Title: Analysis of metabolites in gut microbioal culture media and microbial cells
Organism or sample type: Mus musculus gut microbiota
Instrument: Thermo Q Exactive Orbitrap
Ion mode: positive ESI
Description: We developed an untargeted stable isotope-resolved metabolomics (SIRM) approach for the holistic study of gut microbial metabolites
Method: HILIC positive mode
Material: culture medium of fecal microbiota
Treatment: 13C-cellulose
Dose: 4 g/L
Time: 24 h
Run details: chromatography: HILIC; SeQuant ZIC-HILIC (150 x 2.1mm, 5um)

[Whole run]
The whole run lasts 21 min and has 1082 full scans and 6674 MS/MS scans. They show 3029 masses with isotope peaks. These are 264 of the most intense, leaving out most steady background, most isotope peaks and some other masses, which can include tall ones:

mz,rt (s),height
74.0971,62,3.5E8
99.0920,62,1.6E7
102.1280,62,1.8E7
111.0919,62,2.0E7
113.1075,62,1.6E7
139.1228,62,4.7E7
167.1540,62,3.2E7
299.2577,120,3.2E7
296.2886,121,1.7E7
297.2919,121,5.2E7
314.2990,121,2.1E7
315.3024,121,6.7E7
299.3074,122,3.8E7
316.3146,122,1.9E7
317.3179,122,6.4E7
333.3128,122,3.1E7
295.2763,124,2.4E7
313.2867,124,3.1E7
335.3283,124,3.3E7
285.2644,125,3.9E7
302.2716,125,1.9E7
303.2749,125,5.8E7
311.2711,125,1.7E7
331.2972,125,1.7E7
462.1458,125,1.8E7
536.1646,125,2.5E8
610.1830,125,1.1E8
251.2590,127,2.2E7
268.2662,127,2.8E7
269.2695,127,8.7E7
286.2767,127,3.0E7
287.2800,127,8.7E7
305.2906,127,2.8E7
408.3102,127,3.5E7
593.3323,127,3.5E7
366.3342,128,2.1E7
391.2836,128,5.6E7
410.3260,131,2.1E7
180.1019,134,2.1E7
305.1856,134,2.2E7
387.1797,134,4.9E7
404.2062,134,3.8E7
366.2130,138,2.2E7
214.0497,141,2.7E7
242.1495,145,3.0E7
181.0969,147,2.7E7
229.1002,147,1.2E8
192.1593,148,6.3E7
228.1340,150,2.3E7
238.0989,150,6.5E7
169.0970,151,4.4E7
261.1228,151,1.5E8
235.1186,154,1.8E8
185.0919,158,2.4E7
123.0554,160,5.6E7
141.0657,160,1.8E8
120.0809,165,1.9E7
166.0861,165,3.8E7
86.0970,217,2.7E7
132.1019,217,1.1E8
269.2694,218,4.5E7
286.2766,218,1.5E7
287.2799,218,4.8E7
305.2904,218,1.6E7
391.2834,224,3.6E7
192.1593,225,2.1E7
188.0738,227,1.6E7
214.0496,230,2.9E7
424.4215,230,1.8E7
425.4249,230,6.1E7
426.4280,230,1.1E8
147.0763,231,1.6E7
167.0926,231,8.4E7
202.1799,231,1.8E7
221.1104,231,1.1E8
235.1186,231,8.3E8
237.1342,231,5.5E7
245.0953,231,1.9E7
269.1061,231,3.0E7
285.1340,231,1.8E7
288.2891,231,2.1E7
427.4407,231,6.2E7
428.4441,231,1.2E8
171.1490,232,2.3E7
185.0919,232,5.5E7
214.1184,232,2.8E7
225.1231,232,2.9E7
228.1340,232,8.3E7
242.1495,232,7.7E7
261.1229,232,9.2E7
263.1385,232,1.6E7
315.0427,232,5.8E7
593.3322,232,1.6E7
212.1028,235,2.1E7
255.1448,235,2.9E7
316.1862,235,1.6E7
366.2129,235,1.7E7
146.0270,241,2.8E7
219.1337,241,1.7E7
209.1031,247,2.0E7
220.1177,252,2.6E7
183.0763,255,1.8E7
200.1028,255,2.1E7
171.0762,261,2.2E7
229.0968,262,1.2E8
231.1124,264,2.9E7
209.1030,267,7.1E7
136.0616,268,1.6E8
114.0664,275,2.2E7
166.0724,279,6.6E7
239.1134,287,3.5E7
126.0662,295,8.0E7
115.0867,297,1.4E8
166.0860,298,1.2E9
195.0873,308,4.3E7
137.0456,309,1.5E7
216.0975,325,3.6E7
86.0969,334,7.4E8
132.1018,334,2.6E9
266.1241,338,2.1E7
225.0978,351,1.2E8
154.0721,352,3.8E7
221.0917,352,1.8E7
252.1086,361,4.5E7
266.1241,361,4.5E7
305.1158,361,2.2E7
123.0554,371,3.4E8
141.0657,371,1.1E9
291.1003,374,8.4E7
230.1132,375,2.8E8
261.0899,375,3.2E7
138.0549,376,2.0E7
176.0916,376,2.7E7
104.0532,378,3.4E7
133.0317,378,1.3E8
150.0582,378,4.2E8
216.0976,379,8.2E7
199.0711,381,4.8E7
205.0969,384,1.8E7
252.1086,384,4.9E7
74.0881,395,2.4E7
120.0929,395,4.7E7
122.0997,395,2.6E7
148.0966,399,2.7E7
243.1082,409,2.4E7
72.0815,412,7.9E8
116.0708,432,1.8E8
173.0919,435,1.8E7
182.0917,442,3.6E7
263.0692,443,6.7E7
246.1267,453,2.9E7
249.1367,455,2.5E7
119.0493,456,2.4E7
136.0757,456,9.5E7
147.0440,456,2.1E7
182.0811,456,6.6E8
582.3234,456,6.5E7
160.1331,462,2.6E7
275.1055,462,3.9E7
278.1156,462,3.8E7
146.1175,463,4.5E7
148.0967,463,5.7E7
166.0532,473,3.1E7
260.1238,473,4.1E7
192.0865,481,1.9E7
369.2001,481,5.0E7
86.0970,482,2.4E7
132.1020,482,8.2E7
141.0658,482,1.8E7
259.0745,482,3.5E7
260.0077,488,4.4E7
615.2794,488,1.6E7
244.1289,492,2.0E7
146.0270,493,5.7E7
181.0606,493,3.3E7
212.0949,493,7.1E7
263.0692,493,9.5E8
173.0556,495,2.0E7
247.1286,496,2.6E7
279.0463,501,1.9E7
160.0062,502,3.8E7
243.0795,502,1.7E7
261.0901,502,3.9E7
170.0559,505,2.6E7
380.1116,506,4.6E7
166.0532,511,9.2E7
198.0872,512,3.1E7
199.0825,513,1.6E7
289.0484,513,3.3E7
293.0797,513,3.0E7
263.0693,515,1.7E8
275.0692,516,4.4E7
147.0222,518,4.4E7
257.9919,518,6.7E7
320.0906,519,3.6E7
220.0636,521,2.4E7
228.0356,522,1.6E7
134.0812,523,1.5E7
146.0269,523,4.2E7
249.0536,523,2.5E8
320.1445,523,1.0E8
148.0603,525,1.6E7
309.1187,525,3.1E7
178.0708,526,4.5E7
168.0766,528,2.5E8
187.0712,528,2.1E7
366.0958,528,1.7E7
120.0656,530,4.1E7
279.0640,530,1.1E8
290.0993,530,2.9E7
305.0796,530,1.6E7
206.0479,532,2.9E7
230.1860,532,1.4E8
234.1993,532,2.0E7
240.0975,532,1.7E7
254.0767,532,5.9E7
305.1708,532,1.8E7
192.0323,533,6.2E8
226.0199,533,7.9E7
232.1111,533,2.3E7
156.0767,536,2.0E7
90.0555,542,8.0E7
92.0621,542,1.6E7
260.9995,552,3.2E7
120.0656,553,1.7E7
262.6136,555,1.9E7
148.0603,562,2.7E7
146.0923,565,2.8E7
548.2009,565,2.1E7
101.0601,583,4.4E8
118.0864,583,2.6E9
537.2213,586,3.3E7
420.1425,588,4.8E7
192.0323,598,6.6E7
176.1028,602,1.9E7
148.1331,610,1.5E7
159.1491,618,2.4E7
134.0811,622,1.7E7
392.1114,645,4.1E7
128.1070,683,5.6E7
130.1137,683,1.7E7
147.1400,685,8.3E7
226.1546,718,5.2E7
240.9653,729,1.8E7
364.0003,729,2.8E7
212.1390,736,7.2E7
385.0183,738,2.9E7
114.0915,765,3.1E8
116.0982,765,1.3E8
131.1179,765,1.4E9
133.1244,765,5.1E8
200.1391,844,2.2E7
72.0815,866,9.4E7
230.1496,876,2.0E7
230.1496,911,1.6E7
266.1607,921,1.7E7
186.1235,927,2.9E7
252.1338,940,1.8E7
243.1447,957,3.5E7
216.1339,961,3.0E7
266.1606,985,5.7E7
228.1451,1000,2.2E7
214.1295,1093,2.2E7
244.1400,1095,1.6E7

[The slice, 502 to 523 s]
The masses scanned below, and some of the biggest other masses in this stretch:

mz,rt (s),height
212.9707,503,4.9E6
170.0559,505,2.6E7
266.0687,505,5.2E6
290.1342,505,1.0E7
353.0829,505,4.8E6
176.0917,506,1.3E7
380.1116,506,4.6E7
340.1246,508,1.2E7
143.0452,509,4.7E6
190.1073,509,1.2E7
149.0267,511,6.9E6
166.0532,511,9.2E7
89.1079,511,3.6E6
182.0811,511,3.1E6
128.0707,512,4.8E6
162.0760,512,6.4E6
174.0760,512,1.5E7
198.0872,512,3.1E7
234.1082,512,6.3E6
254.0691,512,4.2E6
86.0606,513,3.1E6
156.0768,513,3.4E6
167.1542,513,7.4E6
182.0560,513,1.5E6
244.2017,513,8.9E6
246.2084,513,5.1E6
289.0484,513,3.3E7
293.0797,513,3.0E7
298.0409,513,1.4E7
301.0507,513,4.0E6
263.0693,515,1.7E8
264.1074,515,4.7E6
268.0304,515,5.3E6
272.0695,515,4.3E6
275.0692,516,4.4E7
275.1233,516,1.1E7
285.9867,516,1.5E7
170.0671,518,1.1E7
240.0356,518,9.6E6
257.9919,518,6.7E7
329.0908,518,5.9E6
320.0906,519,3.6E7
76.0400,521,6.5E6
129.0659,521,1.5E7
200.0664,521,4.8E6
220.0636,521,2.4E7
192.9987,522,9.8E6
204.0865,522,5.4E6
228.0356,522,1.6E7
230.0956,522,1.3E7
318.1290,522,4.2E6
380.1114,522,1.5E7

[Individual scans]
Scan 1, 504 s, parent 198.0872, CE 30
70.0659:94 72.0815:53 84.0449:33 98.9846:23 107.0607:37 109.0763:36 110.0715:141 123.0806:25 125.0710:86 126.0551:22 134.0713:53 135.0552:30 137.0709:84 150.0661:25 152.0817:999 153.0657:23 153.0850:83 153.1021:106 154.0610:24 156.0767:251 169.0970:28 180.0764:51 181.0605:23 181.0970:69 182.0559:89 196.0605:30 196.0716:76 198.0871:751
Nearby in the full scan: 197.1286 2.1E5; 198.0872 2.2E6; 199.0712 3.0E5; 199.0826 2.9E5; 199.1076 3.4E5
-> C8H12N3O3+; most likely C8H11N3O3 as [M+H]+. No structure assigned. Class: Carboxylic acids and derivatives.
Chance of each structure for C8H11N3O3 [M+H]+:
3-(2-acetyl-1H-imidazol-5-yl)-2-aminopropanoic acid, CC(=O)c1ncc(CC(N)C(=O)O)[nH]1 (0.07)
N-Acetylhistidine, CC(=O)NC(Cc1cnc[nH]1)C(=O)O (0.06)
other (0.87)
Peak assignments:
m/z 70.0659 C4H8N+ loss of C4H4N2O3
m/z 72.0815 C4H10N+ loss of C4H2N2O3
m/z 110.0715 C5H8N3+ loss of C3H4O3
m/z 125.0710 C6H9N2O+ loss of C2H3NO2
m/z 134.0713 C7H8N3+ loss of CH2O2 + H2O
m/z 137.0709 C7H9N2O+ loss of CH3NO2
m/z 152.0817 C7H10N3O+ loss of CH2O2
m/z 156.0767 C6H10N3O2+ loss of C2H2O
m/z 180.0764 C8H10N3O2+ loss of H2O
m/z 182.0559 C7H8N3O3+ loss of CH4
m/z 198.0871 precursor

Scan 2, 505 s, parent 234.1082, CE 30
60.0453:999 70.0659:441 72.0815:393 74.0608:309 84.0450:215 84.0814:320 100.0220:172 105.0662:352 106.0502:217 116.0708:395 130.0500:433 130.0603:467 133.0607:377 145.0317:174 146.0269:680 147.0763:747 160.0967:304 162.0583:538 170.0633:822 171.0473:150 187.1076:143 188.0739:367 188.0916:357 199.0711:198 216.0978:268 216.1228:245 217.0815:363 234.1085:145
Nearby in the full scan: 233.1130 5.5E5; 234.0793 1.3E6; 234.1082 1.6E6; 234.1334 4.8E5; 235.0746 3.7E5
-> C8H16N3O5+; most likely C8H15N3O5 as [M+H]+. No structure assigned. Class: Carboxylic acids and derivatives.
Chance of each structure for C8H15N3O5 [M+H]+:
Ser-Gln, NC(=O)CCC(NC(=O)C(N)CO)C(=O)O (0.10)
other (0.90)
Peak assignments:
m/z 60.0453 C2H6NO+ loss of C6H10N2O4
m/z 70.0659 C4H8N+ loss of C4H8N2O5
m/z 72.0815 C4H10N+ loss of C4H6N2O5
m/z 74.0608 C3H8NO+ loss of C5H8N2O4
m/z 84.0450 C4H6NO+ loss of C4H10N2O4
m/z 84.0814 C5H10N+ loss of C3H6N2O5
m/z 105.0662 C3H9N2O2+ loss of C5H7NO3
m/z 106.0502 C3H8NO3+ loss of C5H8N2O2
m/z 116.0708 C5H10NO2+ loss of C3H6N2O3
m/z 130.0500 C5H8NO3+ loss of C3H8N2O2
m/z 133.0607 C4H9N2O3+ loss of C4H7NO2
m/z 147.0763 C5H11N2O3+ loss of C3H5NO2
m/z 160.0967 C7H14NO3+ loss of CH2N2O2
m/z 199.0711 C8H11N2O4+ loss of H2O + NH3
m/z 216.0978 C8H14N3O4+ loss of H2O
m/z 217.0815 C8H13N2O5+ loss of NH3
m/z 234.1085 precursor

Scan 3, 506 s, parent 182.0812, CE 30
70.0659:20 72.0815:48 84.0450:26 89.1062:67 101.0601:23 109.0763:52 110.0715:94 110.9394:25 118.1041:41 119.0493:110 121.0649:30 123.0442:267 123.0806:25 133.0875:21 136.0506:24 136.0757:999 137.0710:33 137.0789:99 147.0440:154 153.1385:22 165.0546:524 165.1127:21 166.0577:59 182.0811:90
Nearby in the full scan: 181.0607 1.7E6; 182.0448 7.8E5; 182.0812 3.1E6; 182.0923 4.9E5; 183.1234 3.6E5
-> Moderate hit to Tyrosine, NC(Cc1ccc(O)cc1)C(=O)O; C9H11NO3 as [M+H]+. The formula is firmer than the structure. (Organic acids and derivatives / Carboxylic acids and derivatives).
Peak assignments:
m/z 119.0493 C8H7O+ loss of CH5NO2
m/z 121.0649 C8H9O+ loss of CH3NO2
m/z 123.0442 C7H7O2+ loss of C2H5NO
m/z 136.0757 C8H10NO+ loss of CH2O2
m/z 147.0440 C9H7O2+ loss of H2O + NH3
m/z 165.0546 C9H9O3+ loss of NH3
m/z 182.0811 precursor

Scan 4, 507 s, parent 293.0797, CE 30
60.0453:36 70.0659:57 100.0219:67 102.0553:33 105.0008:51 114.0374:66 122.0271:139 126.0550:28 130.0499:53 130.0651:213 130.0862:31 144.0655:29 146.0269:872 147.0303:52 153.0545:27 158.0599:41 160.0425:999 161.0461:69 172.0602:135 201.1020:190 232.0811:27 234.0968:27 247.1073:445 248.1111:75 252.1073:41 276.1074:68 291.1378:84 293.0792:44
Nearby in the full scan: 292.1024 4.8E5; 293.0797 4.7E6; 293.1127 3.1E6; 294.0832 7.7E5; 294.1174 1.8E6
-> C10H17N2O6S+; most likely C10H16N2O6S as [M+H]+. No structure assigned. Class: Carboxylic acids and derivatives. This scan alone may not settle the call.
Peak assignments:
m/z 70.0659 C4H8N+
m/z 100.0219 C4H6NS+ loss of C6H11NO6
m/z 105.0008 C3H5O2S+ loss of C7H12N2O4
m/z 114.0374 C5H8NS+ loss of C5H9NO6
m/z 122.0271 C3H8NO2S+ loss of C7H9NO4
m/z 130.0499 C5H8NO3+ loss of C5H9NO3S
m/z 130.0651 C9H8N+
m/z 146.0269 C5H8NO2S+ loss of C5H9NO4
m/z 158.0599 C10H8NO+
m/z 160.0425 C6H10NO2S+ loss of C4H7NO4
m/z 172.0602 C7H10NO4+ loss of C3H7NO2S
m/z 293.0792 precursor

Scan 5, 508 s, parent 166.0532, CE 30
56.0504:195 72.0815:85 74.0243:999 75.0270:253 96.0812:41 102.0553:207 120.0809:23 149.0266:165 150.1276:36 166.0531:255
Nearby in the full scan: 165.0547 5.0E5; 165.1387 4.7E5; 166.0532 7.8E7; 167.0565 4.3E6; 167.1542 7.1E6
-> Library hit: Methionine sulfoxide; C5H11NO3S; [M+H]+; CS(=O)CCC(N)C(=O)O. (Carboxylic acids and derivatives).
Peak assignments:
m/z 56.0504 C3H6N+ loss of C2H6O3S
m/z 74.0243 C2H4NO2+ loss of C3H8OS
m/z 102.0553 C4H8NO2+ loss of CH4OS
m/z 149.0266 C5H9O3S+ loss of NH3
m/z 166.0531 precursor

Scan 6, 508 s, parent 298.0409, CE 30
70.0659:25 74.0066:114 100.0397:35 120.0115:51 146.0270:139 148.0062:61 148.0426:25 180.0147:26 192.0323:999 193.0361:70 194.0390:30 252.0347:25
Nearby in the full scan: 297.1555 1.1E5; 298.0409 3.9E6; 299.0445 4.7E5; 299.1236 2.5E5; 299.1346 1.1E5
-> Tentative formulas, best first: C9H16NO6S2+, score 0.73; C11H13N3O3PS+, score 0.26. If right, neutral C9H15NO6S2, [M+H]+. Under C9H16NO6S2+: fragments: 192.0323 C6H10NO4S+, 148.0062 C4H6NO3S+, 146.0270 C5H8NO2S+, 120.0115 C3H6NO2S+, 74.0066 C2H4NS+. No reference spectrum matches.

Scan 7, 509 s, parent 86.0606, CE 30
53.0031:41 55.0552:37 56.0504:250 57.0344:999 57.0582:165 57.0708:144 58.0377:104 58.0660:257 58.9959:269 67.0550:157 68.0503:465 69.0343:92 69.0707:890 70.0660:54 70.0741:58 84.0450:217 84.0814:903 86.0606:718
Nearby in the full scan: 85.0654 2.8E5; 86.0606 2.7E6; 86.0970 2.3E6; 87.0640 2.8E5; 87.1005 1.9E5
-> Neutral losses: H2O to 68.0503, CO to 58.0660, CH2O to 56.0504. Low-mass fragments fit 84.0450 C4H6NO+, 70.0660 C4H8N+, 69.0343 C4H5O+, 68.0503 C4H6N+, 58.0660 C3H8N+, 57.0344 C3H5O+, 56.0504 C3H6N+. Commonly read as 84.0450 (glutamate or glutamine fragment), though other structures fit. No formula scored well. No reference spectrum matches.

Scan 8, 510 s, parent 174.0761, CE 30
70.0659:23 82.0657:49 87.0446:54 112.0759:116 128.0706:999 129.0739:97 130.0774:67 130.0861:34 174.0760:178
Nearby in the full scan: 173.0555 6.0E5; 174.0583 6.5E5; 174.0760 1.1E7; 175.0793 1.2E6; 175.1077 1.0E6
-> C7H12NO4+; most likely C7H11NO4 as [M+H]+. No structure assigned. Class: Carboxylic acids and derivatives.
Peak assignments:
m/z 82.0657 C5H8N+ loss of C2H4O4
m/z 87.0446 C4H7O2+ loss of C3H5NO2
m/z 112.0759 C6H10NO+ loss of CH2O3
m/z 128.0706 C6H10NO2+ loss of CH2O2
m/z 174.0760 precursor

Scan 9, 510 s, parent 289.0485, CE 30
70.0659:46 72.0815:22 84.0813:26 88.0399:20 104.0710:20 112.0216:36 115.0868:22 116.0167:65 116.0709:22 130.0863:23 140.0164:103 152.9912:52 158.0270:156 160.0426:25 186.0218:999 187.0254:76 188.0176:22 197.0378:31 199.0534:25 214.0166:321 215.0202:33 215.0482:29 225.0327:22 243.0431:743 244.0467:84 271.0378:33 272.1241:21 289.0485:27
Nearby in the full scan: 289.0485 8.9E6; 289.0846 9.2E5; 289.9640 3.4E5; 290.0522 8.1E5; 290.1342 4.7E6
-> C10H13N2O6S+; most likely C10H12N2O6S as [M+H]+. No structure assigned. Class: Carboxylic acids and derivatives.
Peak assignments:
m/z 70.0659 C4H8N+
m/z 116.0167 C4H6NOS+ loss of C6H7NO5
m/z 140.0164 C6H6NOS+ loss of C4H7NO5
m/z 158.0270 C6H8NO2S+ loss of C4H5NO4
m/z 186.0218 C7H8NO3S+ loss of C3H5NO3
m/z 214.0166 C8H8NO4S+ loss of C2H5NO2
m/z 243.0431 C9H11N2O4S+ loss of CH2O2
m/z 289.0485 precursor

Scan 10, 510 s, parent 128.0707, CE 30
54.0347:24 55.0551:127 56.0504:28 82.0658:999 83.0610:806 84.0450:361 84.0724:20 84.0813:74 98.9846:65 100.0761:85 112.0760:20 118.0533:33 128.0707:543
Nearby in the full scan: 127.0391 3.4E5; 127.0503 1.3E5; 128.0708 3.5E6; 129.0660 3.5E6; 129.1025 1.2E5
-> The ion is C6H10NO2+.
Peak assignments:
m/z 55.0551 C4H7+ loss of C2H3NO2
m/z 82.0658 C5H8N+ loss of CH2O2
m/z 84.0450 C4H6NO+ loss of C2H4O
m/z 84.0813 C5H10N+ loss of CO2
m/z 100.0761 C5H10NO+ loss of CO
m/z 128.0707 precursor

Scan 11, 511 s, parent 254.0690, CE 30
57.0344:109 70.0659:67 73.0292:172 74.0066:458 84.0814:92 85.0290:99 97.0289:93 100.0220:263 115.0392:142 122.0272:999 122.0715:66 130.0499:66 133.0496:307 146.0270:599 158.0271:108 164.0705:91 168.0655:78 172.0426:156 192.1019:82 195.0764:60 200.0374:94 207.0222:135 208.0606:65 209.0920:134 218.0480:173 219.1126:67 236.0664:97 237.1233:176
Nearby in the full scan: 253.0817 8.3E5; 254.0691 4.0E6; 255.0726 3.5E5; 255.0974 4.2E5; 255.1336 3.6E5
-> C8H16NO6S+; most likely C8H15NO6S as [M+H]+. No structure assigned.
Peak assignments:
m/z 57.0344 C3H5O+ loss of C5H11NO5S
m/z 70.0659 C4H8N+ loss of C4H8O6S
m/z 73.0292 C3H5O2+ loss of C5H11NO4S
m/z 74.0066 C2H4NS+ loss of C6H12O6
m/z 84.0814 C5H10N+ loss of C3H6O6S
m/z 85.0290 C4H5O2+ loss of C4H11NO4S
m/z 97.0289 C5H5O2+
m/z 100.0220 C4H6NS+ loss of C4H10O6
m/z 115.0392 C5H7O3+ loss of C3H9NO3S
m/z 122.0272 C3H8NO2S+ loss of C5H8O4
m/z 130.0499 C5H8NO3+ loss of C3H8O3S
m/z 133.0496 C5H9O4+ loss of C3H7NO2S
m/z 146.0270 C5H8NO2S+ loss of C3H8O4
m/z 158.0271 C6H8NO2S+
m/z 168.0655 C8H10NO3+
m/z 172.0426 C7H10NO2S+
m/z 200.0374 C8H10NO3S+ loss of 3 H2O
m/z 218.0480 C8H12NO4S+ loss of 2 H2O

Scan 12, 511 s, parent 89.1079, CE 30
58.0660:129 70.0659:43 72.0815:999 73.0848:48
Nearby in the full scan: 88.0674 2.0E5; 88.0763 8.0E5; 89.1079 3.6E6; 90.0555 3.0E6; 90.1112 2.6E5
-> C4H13N2+; most likely C4H12N2 as [M+H]+. No structure assigned. Class: Organonitrogen compounds.
Chance of each structure for C4H12N2 [M+H]+:
Putrescine, NCCCCN (0.44)
other (0.56)
Peak assignments:
m/z 58.0660 C3H8N+ loss of CH5N
m/z 72.0815 C4H10N+ loss of NH3

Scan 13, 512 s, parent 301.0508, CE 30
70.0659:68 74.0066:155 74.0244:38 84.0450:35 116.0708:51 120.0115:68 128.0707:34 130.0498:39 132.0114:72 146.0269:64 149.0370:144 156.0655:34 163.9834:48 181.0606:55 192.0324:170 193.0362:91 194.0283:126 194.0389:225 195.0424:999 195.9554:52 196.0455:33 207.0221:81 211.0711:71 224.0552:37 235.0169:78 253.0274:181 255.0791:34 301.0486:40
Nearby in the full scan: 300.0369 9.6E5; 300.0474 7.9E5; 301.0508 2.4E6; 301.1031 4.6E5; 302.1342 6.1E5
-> Low-mass fragments fit 116.0708 C5H10NO2+, 70.0659 C4H8N+. No formula scored well. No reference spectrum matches.

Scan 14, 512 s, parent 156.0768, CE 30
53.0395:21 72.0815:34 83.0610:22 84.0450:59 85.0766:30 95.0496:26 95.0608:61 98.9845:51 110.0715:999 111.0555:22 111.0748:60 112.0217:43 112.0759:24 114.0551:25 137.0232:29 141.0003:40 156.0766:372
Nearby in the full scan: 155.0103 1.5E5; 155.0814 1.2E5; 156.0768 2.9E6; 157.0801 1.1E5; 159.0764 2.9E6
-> Elutes with scan 1, which has this ion among its fragments, so it may be a piece formed before the scan. Going by this scan only: The ion is C6H10N3O2+. May be an in-source fragment.
Peak assignments:
m/z 84.0450 C4H6NO+ loss of C2H4N2O
m/z 95.0608 C5H7N2+ loss of CH3NO2
m/z 110.0715 C5H8N3+ loss of CH2O2
m/z 156.0766 precursor

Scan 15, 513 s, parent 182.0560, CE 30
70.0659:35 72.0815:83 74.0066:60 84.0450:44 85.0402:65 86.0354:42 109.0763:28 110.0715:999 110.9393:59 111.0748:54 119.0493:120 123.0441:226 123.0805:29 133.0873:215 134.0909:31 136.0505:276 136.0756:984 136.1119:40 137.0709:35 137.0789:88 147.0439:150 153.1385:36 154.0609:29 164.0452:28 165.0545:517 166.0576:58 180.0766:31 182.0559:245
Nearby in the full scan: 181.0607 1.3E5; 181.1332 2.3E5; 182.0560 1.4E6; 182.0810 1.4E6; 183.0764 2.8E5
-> The ion is C7H8N3O3+. This ion alone may not settle the call.
Peak assignments:
m/z 84.0450 C4H6NO+ loss of C3H2N2O2
m/z 85.0402 C3H5N2O+ loss of C4H3NO2
m/z 110.0715 C5H8N3+ loss of C2O3
m/z 136.0505 C6H6N3O+ loss of CH2O2
m/z 147.0439 C7H5N3O+•
m/z 165.0545 C7H7N3O2+•
m/z 182.0559 precursor

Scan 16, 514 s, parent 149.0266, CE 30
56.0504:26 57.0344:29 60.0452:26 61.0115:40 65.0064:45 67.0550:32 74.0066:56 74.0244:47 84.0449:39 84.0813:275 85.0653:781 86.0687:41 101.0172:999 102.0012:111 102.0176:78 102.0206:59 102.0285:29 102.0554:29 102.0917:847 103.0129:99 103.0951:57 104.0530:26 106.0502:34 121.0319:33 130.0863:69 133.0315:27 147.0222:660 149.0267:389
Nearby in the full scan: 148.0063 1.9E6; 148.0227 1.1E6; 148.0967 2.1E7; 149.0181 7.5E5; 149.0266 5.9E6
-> Appears at about the same time as scan 5, and together they fit one molecule, C5H11NO3S, as [M+H]+ there and [M+H-NH3]+ here. Without that clue: Low-mass fragments fit 85.0653 C5H9O+. No formula scored well. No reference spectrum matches.

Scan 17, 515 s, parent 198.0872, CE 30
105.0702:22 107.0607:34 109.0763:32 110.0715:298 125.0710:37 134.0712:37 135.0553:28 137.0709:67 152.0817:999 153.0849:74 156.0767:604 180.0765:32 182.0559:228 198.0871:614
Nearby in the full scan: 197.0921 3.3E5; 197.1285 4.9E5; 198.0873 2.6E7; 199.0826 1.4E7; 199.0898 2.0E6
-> [M+H]+ of C8H11N3O3. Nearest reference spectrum N-Acetylhistidine, CC(=O)NC(Cc1cnc[nH]1)C(=O)O; the fit is partial, so an isomer is as likely. Compound class: Organic acids and derivatives / Carboxylic acids and derivatives.
Peak assignments:
m/z 110.0715 C5H8N3+ loss of C3H4O3
m/z 134.0712 C7H8N3+ loss of CH2O2 + H2O
m/z 152.0817 C7H10N3O+ loss of CH2O2
m/z 156.0767 C6H10N3O2+ loss of C2H2O
m/z 180.0765 C8H10N3O2+ loss of H2O
m/z 198.0871 precursor

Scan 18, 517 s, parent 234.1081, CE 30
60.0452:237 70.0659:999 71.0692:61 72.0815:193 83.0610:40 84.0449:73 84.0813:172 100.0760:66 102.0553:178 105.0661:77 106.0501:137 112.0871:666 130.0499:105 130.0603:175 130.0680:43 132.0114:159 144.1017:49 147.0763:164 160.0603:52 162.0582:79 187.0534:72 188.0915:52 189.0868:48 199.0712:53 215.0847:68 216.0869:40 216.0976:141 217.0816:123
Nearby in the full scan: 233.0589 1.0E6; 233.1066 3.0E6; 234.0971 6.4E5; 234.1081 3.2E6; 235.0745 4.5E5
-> C8H16N3O5+; most likely C8H15N3O5 as [M+H]+. No structure assigned.
Peak assignments:
m/z 60.0452 C2H6NO+ loss of C6H10N2O4
m/z 70.0659 C4H8N+ loss of C4H8N2O5
m/z 72.0815 C4H10N+ loss of C4H6N2O5
m/z 83.0610 C4H7N2+ loss of C4H9NO5
m/z 84.0449 C4H6NO+ loss of C4H10N2O4
m/z 84.0813 C5H10N+ loss of C3H6N2O5
m/z 100.0760 C5H10NO+ loss of C3H6N2O4
m/z 102.0553 C4H8NO2+ loss of C4H8N2O3
m/z 105.0661 C3H9N2O2+ loss of C5H7NO3
m/z 106.0501 C3H8NO3+ loss of C5H8N2O2
m/z 112.0871 C5H10N3+ loss of C3H6O5
m/z 130.0499 C5H8NO3+ loss of C3H8N2O2
m/z 144.1017 C7H14NO2+ loss of CH2N2O3
m/z 147.0763 C5H11N2O3+ loss of C3H5NO2
m/z 160.0603 C6H10NO4+ loss of C2H6N2O
m/z 189.0868 C7H13N2O4+ loss of CH3NO
m/z 199.0712 C8H11N2O4+ loss of H2O + NH3
m/z 216.0976 C8H14N3O4+ loss of H2O
m/z 217.0816 C8H13N2O5+ loss of NH3

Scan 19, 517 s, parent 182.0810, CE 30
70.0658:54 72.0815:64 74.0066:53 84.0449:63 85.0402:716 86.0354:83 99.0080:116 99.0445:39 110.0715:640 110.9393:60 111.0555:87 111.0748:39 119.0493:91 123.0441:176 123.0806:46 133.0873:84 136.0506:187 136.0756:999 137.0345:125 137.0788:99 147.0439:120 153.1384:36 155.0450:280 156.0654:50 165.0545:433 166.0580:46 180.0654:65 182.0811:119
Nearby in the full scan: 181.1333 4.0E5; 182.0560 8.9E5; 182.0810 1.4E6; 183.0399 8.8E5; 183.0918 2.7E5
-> C9H12NO3+; most likely C9H11NO3 as [M+H]+. No structure assigned.

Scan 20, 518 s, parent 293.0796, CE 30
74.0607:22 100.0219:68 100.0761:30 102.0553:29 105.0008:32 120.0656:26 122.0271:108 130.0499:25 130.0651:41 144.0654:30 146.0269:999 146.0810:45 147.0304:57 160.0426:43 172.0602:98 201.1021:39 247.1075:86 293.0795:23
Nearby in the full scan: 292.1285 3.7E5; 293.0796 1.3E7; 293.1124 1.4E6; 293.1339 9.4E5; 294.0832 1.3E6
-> C10H17N2O6S+; most likely C10H16N2O6S as [M+H]+. No structure assigned. Class: Carboxylic acids and derivatives.
Peak assignments:
m/z 100.0219 C4H6NS+ loss of C6H11NO6
m/z 122.0271 C3H8NO2S+ loss of C7H9NO4
m/z 130.0651 C9H8N+
m/z 146.0269 C5H8NO2S+ loss of C5H9NO4
m/z 146.0810 C6H12NO3+ loss of C4H5NO3S
m/z 160.0426 C6H10NO2S+ loss of C4H7NO4
m/z 172.0602 C7H10NO4+ loss of C3H7NO2S
m/z 293.0795 precursor

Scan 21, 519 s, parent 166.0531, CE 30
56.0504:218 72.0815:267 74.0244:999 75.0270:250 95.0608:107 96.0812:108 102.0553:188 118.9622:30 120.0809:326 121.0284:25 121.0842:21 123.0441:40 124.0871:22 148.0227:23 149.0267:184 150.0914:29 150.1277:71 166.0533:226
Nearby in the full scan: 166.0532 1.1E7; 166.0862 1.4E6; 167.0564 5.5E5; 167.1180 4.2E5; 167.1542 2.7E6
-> [M+H]+ of C5H11NO3S; best candidate, uncertain: Methionine sulfoxide, C[S+]([O-])CCC(N)C(=O)O. Class: Carboxylic acids and derivatives.
Chance of each structure for C5H11NO3S [M+H]+:
Methionine sulfoxide, C[S+]([O-])CCC(N)C(=O)O (0.59)
other (0.41)
Peak assignments:
m/z 56.0504 C3H6N+ loss of C2H6O3S
m/z 72.0815 C4H10N+ loss of CH2O3S
m/z 74.0244 C2H4NO2+ loss of C3H8OS
m/z 102.0553 C4H8NO2+ loss of CH4OS
m/z 149.0267 C5H9O3S+ loss of NH3
m/z 166.0533 precursor

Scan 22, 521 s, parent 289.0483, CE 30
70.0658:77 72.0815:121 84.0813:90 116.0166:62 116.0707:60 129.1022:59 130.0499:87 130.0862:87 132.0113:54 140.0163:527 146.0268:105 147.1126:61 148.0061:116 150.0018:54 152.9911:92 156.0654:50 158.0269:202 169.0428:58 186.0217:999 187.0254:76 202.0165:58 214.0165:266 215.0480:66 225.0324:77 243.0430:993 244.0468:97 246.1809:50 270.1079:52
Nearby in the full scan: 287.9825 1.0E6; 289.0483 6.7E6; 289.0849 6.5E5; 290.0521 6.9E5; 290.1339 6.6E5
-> C10H13N2O6S+; most likely C10H12N2O6S as [M+H]+. No structure assigned.
Peak assignments:
m/z 70.0658 C4H8N+
m/z 72.0815 C4H10N+
m/z 84.0813 C5H10N+
m/z 116.0166 C4H6NOS+ loss of C6H7NO5
m/z 116.0707 C5H10NO2+ loss of C5H3NO4S
m/z 130.0499 C5H8NO3+ loss of C5H5NO3S
m/z 132.0113 C4H6NO2S+ loss of C6H7NO4
m/z 140.0163 C6H6NOS+ loss of C4H7NO5
m/z 146.0268 C5H8NO2S+ loss of C5H5NO4
m/z 148.0061 C4H6NO3S+ loss of C6H7NO3
m/z 150.0018 C7H4NOS+ loss of C3H9NO5
m/z 156.0654 C7H10NO3+ loss of C3H3NO3S
m/z 158.0269 C6H8NO2S+ loss of C4H5NO4
m/z 169.0428 C7H9N2OS+ loss of C3H4O5
m/z 186.0217 C7H8NO3S+ loss of C3H5NO3
m/z 202.0165 C7H8NO4S+ loss of C3H5NO2
m/z 214.0165 C8H8NO4S+ loss of C2H5NO2
m/z 215.0480 C8H11N2O3S+ loss of C2H2O3
m/z 225.0324 C9H9N2O3S+ loss of CH2O2 + H2O
m/z 243.0430 C9H11N2O4S+ loss of CH2O2

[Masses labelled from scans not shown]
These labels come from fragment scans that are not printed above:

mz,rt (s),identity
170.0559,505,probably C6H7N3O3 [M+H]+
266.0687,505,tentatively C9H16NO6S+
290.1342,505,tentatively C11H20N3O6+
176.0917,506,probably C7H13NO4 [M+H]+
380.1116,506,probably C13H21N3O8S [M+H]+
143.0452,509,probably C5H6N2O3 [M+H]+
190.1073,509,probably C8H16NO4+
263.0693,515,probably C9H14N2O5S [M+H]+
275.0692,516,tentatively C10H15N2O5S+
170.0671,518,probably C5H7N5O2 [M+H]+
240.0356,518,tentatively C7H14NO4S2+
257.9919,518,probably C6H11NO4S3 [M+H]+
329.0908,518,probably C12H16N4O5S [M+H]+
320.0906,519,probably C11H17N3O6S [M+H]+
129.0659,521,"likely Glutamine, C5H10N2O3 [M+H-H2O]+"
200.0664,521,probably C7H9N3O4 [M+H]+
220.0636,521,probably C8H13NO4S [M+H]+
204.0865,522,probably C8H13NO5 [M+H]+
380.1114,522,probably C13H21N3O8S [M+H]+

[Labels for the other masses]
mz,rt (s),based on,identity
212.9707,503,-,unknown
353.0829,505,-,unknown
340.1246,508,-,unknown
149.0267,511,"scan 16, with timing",probably [M+H-NH3]+ of the molecule that gives 166.0532 (putatively Methionine sulfoxide)
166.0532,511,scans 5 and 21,"putatively Methionine sulfoxide, C5H11NO3S [M+H]+"
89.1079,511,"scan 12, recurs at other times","probably C4H12N2 [M+H]+ (perhaps background, or a peak's tail)"
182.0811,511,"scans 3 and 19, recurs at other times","tentatively Tyrosine or an isomer, C9H11NO3 [M+H]+ (perhaps background, or a peak's tail)"
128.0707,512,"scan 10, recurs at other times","C6H10NO2+ (perhaps background, or a peak's tail)"
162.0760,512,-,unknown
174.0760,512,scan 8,probably C7H11NO4 [M+H]+
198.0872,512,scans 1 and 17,"tentatively N-Acetylhistidine or an isomer, C8H11N3O3 [M+H]+"
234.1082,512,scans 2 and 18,probably C8H15N3O5 [M+H]+
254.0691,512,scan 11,probably C8H15NO6S [M+H]+
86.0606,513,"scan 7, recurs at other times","unknown (perhaps background, or a peak's tail)"
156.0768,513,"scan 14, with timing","C6H10N3O2+, probably an in-source fragment of the molecule that gives 198.0872 (tentatively N-Acetylhistidine or an isomer)"
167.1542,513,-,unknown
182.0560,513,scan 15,probably C7H8N3O3+
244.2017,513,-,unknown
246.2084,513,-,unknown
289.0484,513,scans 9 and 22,probably C10H12N2O6S [M+H]+
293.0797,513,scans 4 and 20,probably C10H16N2O6S [M+H]+
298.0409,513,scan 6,unknown
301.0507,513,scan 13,unknown
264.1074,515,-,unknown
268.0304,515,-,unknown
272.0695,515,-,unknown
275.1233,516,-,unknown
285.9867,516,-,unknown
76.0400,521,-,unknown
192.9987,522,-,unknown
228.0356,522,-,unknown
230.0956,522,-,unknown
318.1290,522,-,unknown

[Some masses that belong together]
- At 511 s, 2 masses probably come from one molecule, putatively Methionine sulfoxide (C5H11NO3S): 166.0532 [M+H]+ and 149.0267 [M+H-NH3]+.
- At 512 s, 2 masses probably come from one molecule, tentatively N-Acetylhistidine or an isomer (C8H11N3O3): 198.0872 [M+H]+ and 156.0768 fragment.